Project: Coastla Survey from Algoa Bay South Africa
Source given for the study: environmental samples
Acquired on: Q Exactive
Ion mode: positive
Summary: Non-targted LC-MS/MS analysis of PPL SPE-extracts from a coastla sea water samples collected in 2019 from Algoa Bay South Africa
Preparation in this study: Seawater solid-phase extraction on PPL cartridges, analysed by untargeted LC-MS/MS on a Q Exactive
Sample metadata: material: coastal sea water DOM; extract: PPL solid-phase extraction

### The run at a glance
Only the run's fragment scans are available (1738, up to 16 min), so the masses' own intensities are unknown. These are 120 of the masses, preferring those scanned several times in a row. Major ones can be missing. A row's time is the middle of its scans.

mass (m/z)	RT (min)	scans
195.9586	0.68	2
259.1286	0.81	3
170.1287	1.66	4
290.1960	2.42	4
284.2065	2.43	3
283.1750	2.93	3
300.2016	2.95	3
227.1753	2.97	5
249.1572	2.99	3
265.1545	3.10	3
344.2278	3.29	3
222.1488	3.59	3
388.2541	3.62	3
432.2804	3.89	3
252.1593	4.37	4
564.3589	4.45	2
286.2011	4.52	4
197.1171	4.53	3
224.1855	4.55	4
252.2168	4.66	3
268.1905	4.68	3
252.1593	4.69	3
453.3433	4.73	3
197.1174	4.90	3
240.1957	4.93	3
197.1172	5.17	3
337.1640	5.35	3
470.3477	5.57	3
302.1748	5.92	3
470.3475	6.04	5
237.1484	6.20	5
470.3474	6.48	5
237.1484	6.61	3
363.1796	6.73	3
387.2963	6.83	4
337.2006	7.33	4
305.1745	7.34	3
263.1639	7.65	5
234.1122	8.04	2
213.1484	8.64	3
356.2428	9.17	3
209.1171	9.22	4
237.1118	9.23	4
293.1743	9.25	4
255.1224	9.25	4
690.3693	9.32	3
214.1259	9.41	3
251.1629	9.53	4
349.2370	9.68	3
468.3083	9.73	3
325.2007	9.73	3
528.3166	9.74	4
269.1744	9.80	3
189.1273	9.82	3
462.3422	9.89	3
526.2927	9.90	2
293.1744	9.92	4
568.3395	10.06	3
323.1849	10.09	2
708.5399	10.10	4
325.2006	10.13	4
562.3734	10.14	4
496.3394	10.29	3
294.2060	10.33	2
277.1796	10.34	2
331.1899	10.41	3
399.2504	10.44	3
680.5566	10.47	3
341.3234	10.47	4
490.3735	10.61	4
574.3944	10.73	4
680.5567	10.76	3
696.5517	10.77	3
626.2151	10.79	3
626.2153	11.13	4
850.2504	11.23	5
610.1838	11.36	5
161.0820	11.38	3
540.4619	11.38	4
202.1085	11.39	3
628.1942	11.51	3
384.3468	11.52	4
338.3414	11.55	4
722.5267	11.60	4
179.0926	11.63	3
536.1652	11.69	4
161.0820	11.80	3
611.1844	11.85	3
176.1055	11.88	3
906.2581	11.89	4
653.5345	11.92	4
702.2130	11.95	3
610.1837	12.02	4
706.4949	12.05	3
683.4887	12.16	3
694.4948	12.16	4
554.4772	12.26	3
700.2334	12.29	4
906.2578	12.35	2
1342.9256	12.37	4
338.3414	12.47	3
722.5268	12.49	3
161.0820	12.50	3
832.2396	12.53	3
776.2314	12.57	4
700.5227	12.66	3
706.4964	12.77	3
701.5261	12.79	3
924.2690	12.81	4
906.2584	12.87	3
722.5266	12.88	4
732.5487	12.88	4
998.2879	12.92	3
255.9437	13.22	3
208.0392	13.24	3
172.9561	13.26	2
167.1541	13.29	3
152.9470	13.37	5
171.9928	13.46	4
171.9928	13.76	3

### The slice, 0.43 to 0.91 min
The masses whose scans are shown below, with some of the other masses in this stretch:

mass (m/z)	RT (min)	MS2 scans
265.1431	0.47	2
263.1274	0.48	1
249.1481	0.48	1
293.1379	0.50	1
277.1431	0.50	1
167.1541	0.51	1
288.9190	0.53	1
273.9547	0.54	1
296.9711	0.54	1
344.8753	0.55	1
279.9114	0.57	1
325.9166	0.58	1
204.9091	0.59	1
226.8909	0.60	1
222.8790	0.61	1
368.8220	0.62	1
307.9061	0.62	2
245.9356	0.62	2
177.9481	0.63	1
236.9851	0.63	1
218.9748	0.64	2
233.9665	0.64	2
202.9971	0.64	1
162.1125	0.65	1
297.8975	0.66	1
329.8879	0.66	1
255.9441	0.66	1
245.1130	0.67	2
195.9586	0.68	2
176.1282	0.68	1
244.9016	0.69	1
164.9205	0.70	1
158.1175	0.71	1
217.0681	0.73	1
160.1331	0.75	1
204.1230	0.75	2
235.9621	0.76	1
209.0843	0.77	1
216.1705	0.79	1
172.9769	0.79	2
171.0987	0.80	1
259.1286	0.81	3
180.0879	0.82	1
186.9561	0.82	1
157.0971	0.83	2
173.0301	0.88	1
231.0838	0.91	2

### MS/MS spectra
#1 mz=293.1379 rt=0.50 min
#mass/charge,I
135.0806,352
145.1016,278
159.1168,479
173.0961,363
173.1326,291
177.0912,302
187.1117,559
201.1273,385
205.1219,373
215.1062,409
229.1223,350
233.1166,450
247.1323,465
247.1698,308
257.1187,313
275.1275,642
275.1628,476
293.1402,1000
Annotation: Ion formula C16H21O5+; adduct and structure open.
Annotated peaks:
- m/z 135.0806 C9H11O+
- m/z 145.1016 C11H13+
- m/z 159.1168 C12H15+
- m/z 173.0961 C12H13O+
- m/z 173.1326 C13H17+
- m/z 177.0912 C11H13O2+
- m/z 187.1117 C13H15O+
- m/z 201.1273 C14H17O+ (loss of C2H4O4)
- m/z 229.1223 C15H17O2+ (loss of CH2O2 + H2O)
- m/z 257.1187 C16H17O3+ (loss of 2 H2O)
- m/z 275.1275 C16H19O4+ (loss of H2O)
- m/z 293.1402 C16H21O5+ (precursor)

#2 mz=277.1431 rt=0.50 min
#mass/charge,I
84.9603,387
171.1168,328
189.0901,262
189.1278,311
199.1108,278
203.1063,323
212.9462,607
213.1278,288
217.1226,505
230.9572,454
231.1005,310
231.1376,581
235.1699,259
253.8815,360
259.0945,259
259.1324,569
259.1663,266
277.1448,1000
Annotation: Ion formula C16H21O4+; adduct and structure open. A better scan would help confirm this.
Annotated peaks:
- m/z 171.1168 C13H15+
- m/z 189.1278 C13H17O+ (loss of C3H4O3)
- m/z 213.1278 C15H17O+ (loss of CH2O2 + H2O)
- m/z 217.1226 C14H17O2+ (loss of C2H4O2)
- m/z 277.1448 C16H21O4+ (precursor)

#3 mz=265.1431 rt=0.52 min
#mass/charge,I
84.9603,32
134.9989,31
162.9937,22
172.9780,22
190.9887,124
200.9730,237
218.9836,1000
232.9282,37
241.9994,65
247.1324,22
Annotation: Ion formula C15H21O4+; adduct and structure open. A better scan would help confirm this. Much of the strong signal is not assigned to this ion.

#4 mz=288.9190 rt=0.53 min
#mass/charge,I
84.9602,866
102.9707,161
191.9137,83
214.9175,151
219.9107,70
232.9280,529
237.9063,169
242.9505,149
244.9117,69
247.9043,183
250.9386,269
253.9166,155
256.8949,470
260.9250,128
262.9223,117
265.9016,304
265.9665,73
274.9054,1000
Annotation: Likely inorganic or metal-containing ion. A better scan would help confirm this.

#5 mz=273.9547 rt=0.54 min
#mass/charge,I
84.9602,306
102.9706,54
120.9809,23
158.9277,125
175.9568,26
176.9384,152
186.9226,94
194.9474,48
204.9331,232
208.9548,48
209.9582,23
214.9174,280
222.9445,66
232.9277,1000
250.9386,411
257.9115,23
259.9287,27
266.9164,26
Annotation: Likely inorganic or metal-containing ion.

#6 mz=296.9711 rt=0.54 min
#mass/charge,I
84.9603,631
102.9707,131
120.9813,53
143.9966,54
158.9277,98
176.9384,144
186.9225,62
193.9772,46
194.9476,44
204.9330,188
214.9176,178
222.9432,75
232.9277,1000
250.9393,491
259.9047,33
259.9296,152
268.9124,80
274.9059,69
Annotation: Likely inorganic or metal-containing ion.

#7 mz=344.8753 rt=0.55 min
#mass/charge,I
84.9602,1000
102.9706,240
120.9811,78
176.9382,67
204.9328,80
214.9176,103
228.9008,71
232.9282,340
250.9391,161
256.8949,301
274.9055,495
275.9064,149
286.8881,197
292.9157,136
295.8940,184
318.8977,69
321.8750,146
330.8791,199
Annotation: Likely inorganic or metal-containing ion.

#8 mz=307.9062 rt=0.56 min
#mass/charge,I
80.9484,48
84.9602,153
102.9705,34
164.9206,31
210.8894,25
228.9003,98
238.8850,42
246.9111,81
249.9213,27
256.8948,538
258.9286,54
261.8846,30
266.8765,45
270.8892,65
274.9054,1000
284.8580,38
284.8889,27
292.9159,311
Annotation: Likely inorganic or metal-containing ion.

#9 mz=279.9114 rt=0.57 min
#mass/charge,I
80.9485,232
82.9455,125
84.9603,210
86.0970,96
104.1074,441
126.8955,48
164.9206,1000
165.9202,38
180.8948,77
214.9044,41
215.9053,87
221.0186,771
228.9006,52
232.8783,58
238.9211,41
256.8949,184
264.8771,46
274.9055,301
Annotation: Likely inorganic or metal-containing ion.

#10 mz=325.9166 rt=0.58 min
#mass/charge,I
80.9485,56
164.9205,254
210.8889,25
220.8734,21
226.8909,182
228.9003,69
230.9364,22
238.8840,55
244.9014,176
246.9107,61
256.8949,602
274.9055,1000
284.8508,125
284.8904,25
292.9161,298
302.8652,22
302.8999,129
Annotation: Likely inorganic or metal-containing ion.

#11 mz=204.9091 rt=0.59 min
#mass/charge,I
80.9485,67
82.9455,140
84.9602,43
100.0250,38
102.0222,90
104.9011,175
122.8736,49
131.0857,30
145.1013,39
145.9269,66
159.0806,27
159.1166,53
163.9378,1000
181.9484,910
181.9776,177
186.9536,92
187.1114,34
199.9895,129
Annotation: Likely inorganic or metal-containing ion.

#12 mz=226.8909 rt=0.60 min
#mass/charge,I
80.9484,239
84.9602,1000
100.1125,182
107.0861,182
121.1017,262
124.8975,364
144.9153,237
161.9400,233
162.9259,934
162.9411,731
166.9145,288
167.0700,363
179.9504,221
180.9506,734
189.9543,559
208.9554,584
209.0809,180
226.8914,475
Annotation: Likely inorganic or metal-containing ion. A better scan would help confirm this.

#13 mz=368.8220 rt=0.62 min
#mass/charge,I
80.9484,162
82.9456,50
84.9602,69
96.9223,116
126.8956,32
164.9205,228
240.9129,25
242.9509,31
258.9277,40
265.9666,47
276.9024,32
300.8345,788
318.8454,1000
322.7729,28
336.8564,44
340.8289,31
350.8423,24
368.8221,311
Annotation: Likely inorganic or metal-containing ion.

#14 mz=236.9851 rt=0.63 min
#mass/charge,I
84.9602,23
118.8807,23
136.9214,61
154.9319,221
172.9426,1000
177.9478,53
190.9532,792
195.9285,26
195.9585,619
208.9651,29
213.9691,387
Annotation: Likely inorganic or metal-containing ion.

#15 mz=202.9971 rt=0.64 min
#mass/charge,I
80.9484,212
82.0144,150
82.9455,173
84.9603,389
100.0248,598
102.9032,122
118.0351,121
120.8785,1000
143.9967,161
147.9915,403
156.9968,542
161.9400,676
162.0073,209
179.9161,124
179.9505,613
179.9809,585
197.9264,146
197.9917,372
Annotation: Likely inorganic or metal-containing ion. A better scan would help confirm this.

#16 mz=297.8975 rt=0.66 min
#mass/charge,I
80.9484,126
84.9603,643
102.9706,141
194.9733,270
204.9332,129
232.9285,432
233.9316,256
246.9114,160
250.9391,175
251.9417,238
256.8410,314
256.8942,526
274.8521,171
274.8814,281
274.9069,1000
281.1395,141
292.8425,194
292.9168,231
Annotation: Likely inorganic or metal-containing ion.

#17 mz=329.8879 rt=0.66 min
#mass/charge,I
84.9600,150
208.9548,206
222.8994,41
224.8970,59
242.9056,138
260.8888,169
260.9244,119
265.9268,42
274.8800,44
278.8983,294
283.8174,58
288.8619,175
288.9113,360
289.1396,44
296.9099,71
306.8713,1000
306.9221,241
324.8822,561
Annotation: Likely inorganic or metal-containing ion.

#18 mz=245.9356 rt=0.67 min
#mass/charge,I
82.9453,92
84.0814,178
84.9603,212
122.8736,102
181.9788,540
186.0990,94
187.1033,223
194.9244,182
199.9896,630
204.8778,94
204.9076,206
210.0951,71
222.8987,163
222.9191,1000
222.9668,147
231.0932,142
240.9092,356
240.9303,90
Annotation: Likely inorganic or metal-containing ion.

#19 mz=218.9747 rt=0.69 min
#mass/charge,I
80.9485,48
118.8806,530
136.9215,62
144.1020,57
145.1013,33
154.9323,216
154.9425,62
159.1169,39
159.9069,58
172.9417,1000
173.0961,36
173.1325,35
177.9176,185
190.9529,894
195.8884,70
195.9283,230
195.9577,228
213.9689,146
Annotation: Likely inorganic or metal-containing ion.

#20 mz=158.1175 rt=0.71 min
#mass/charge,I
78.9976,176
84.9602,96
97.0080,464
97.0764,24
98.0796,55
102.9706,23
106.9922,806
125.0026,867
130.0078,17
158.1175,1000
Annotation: Best ion formula, uncertain: C8H16NO2+. Much of the strong signal is not assigned to this ion.

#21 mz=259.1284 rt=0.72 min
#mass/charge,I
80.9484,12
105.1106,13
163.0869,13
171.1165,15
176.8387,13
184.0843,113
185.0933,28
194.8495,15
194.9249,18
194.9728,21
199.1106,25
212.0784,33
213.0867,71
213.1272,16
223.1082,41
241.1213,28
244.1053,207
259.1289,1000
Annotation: Ion C11H19N2O5+, likely [M+H]+ of C11H18N2O5; structure open. A better scan would help confirm this.
Annotated peaks:
- m/z 163.0869 C9H11N2O+
- m/z 184.0843 C8H12N2O3+•
- m/z 185.0933 C8H13N2O3+ (loss of C3H6O2)
- m/z 213.0867 C9H13N2O4+ (loss of C2H6O)
- m/z 223.1082 C11H15N2O3+ (loss of 2 H2O)
- m/z 244.1053 C10H16N2O5+•
- m/z 259.1289 C11H19N2O5+ (precursor)

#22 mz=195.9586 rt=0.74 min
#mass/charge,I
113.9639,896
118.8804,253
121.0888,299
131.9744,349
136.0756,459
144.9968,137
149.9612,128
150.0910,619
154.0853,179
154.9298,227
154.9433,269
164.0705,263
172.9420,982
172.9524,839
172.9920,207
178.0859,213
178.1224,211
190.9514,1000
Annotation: Likely inorganic or metal-containing ion. A better scan would help confirm this.

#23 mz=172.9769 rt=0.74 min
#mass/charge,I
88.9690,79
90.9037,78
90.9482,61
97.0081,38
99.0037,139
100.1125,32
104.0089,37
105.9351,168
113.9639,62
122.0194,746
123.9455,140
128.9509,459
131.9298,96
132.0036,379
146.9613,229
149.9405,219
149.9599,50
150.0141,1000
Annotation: Likely inorganic or metal-containing ion.

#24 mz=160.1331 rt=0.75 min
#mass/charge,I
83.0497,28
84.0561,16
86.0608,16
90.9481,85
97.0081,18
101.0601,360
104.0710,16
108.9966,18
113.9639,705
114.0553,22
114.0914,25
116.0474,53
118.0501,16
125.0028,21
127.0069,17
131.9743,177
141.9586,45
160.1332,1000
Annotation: Best ion formula, uncertain: C8H18NO2+.

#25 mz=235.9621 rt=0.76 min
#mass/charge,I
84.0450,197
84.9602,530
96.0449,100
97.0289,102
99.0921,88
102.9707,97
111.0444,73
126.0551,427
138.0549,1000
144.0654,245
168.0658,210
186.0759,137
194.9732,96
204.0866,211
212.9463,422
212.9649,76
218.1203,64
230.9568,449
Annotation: Not annotated.

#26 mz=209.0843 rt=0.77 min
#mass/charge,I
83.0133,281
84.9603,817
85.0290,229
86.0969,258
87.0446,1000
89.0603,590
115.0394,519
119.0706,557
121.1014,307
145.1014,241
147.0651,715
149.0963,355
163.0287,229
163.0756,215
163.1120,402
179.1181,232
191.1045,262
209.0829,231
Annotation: Low-mass fragments fit 145.1014 C11H13+, 121.1014 C9H13+, 119.0706 C5H11O3+, 89.0603 C4H9O2+, 87.0446 C4H7O2+. Often a marker: 89.0603 (polyethylene glycol unit); isomers are possible.

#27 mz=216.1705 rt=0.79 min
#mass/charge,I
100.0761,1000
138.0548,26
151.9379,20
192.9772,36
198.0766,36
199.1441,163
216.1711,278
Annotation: Ion formula C10H22N3O2+; adduct and structure open. Class: Carboxylic acids and derivatives.
Annotated peaks:
- m/z 100.0761 C5H10NO+
- m/z 199.1441 C10H19N2O2+ (loss of NH3)
- m/z 216.1711 C10H22N3O2+ (precursor)

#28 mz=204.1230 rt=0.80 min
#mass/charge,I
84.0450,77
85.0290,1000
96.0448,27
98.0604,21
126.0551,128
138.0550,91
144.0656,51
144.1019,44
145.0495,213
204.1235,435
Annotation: Ion formula C9H18NO4+; adduct and structure open.
Annotated peaks:
- m/z 84.0450 C4H6NO+
- m/z 85.0290 C4H5O2+
- m/z 126.0551 C6H8NO2+
- m/z 138.0550 C7H8NO2+
- m/z 144.0656 C6H10NO3+ (loss of C3H8O)
- m/z 144.1019 C7H14NO2+ (loss of C2H4O2)
- m/z 145.0495 C6H9O4+ (loss of C3H9N)
- m/z 204.1235 C9H18NO4+ (precursor)

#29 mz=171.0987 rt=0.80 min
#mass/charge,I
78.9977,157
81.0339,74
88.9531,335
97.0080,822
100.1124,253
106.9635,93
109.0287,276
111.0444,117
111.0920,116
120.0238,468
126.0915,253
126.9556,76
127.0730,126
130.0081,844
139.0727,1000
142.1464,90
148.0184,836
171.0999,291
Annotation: Ion C5H11N6O+, likely [M+H]+ of C5H10N6O; structure open. Much of the strong signal is not assigned to this ion.

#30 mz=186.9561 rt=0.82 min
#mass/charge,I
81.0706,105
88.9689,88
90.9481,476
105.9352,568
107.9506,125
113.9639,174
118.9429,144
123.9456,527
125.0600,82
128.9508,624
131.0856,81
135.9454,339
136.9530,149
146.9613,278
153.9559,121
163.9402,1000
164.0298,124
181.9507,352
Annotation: Likely inorganic or metal-containing ion.

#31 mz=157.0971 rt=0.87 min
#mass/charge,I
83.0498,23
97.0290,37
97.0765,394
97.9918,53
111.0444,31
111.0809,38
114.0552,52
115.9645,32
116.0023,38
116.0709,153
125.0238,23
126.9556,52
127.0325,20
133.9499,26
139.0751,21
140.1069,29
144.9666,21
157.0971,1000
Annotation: Ion formula C7H13N2O2+; adduct and structure open.
Annotated peaks:
- m/z 83.0498 C5H7O+ (loss of C2H6N2O)
- m/z 97.0290 C5H5O2+ (loss of C2H8N2)
- m/z 97.0765 C5H9N2+ (loss of C2H4O2)
- m/z 111.0444 C6H7O2+ (loss of CH6N2)
- m/z 114.0552 C5H8NO2+ (loss of C2H5N)
- m/z 116.0709 C5H10NO2+ (loss of C2H3N)
- m/z 157.0971 C7H13N2O2+ (precursor)

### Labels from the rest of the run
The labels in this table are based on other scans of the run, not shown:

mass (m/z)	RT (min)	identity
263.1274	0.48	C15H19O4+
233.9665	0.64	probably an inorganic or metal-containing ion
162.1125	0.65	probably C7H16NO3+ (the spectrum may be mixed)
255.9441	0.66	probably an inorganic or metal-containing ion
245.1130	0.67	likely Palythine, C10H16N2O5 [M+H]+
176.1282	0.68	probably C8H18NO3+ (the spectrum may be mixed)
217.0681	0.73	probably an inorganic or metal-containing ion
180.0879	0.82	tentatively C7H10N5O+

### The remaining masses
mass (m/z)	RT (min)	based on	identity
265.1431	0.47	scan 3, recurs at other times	probably C15H21O4+ (the spectrum may be mixed) (perhaps background, or a peak's tail)
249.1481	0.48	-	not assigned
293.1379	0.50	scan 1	C16H21O5+
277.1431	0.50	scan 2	probably C16H21O4+
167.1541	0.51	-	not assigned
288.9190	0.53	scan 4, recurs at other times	probably an inorganic or metal-containing ion (perhaps background, or a peak's tail)
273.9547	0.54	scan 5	probably an inorganic or metal-containing ion
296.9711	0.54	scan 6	probably an inorganic or metal-containing ion
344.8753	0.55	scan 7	probably an inorganic or metal-containing ion
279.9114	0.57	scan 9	probably an inorganic or metal-containing ion
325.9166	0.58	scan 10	probably an inorganic or metal-containing ion
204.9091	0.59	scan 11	probably an inorganic or metal-containing ion
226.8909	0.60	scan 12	probably an inorganic or metal-containing ion
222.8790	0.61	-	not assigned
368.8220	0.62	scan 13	probably an inorganic or metal-containing ion
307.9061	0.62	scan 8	probably an inorganic or metal-containing ion
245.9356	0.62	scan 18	probably an inorganic or metal-containing ion
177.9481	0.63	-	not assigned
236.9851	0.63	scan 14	probably an inorganic or metal-containing ion
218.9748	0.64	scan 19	probably an inorganic or metal-containing ion
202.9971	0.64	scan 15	probably an inorganic or metal-containing ion
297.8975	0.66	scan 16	probably an inorganic or metal-containing ion
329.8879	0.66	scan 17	probably an inorganic or metal-containing ion
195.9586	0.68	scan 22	probably an inorganic or metal-containing ion
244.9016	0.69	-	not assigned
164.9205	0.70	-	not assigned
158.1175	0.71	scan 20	tentatively C8H16NO2+ (the spectrum may be mixed)
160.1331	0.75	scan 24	tentatively C8H18NO2+
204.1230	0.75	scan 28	C9H18NO4+
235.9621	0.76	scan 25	not assigned
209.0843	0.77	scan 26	not assigned
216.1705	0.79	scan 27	C10H22N3O2+
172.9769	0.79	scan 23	probably an inorganic or metal-containing ion
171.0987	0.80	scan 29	probably C5H10N6O [M+H]+ (the spectrum may be mixed)
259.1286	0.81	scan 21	probably C11H18N2O5 [M+H]+
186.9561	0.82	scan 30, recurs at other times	probably an inorganic or metal-containing ion (perhaps background, or a peak's tail)
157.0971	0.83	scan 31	C7H13N2O2+
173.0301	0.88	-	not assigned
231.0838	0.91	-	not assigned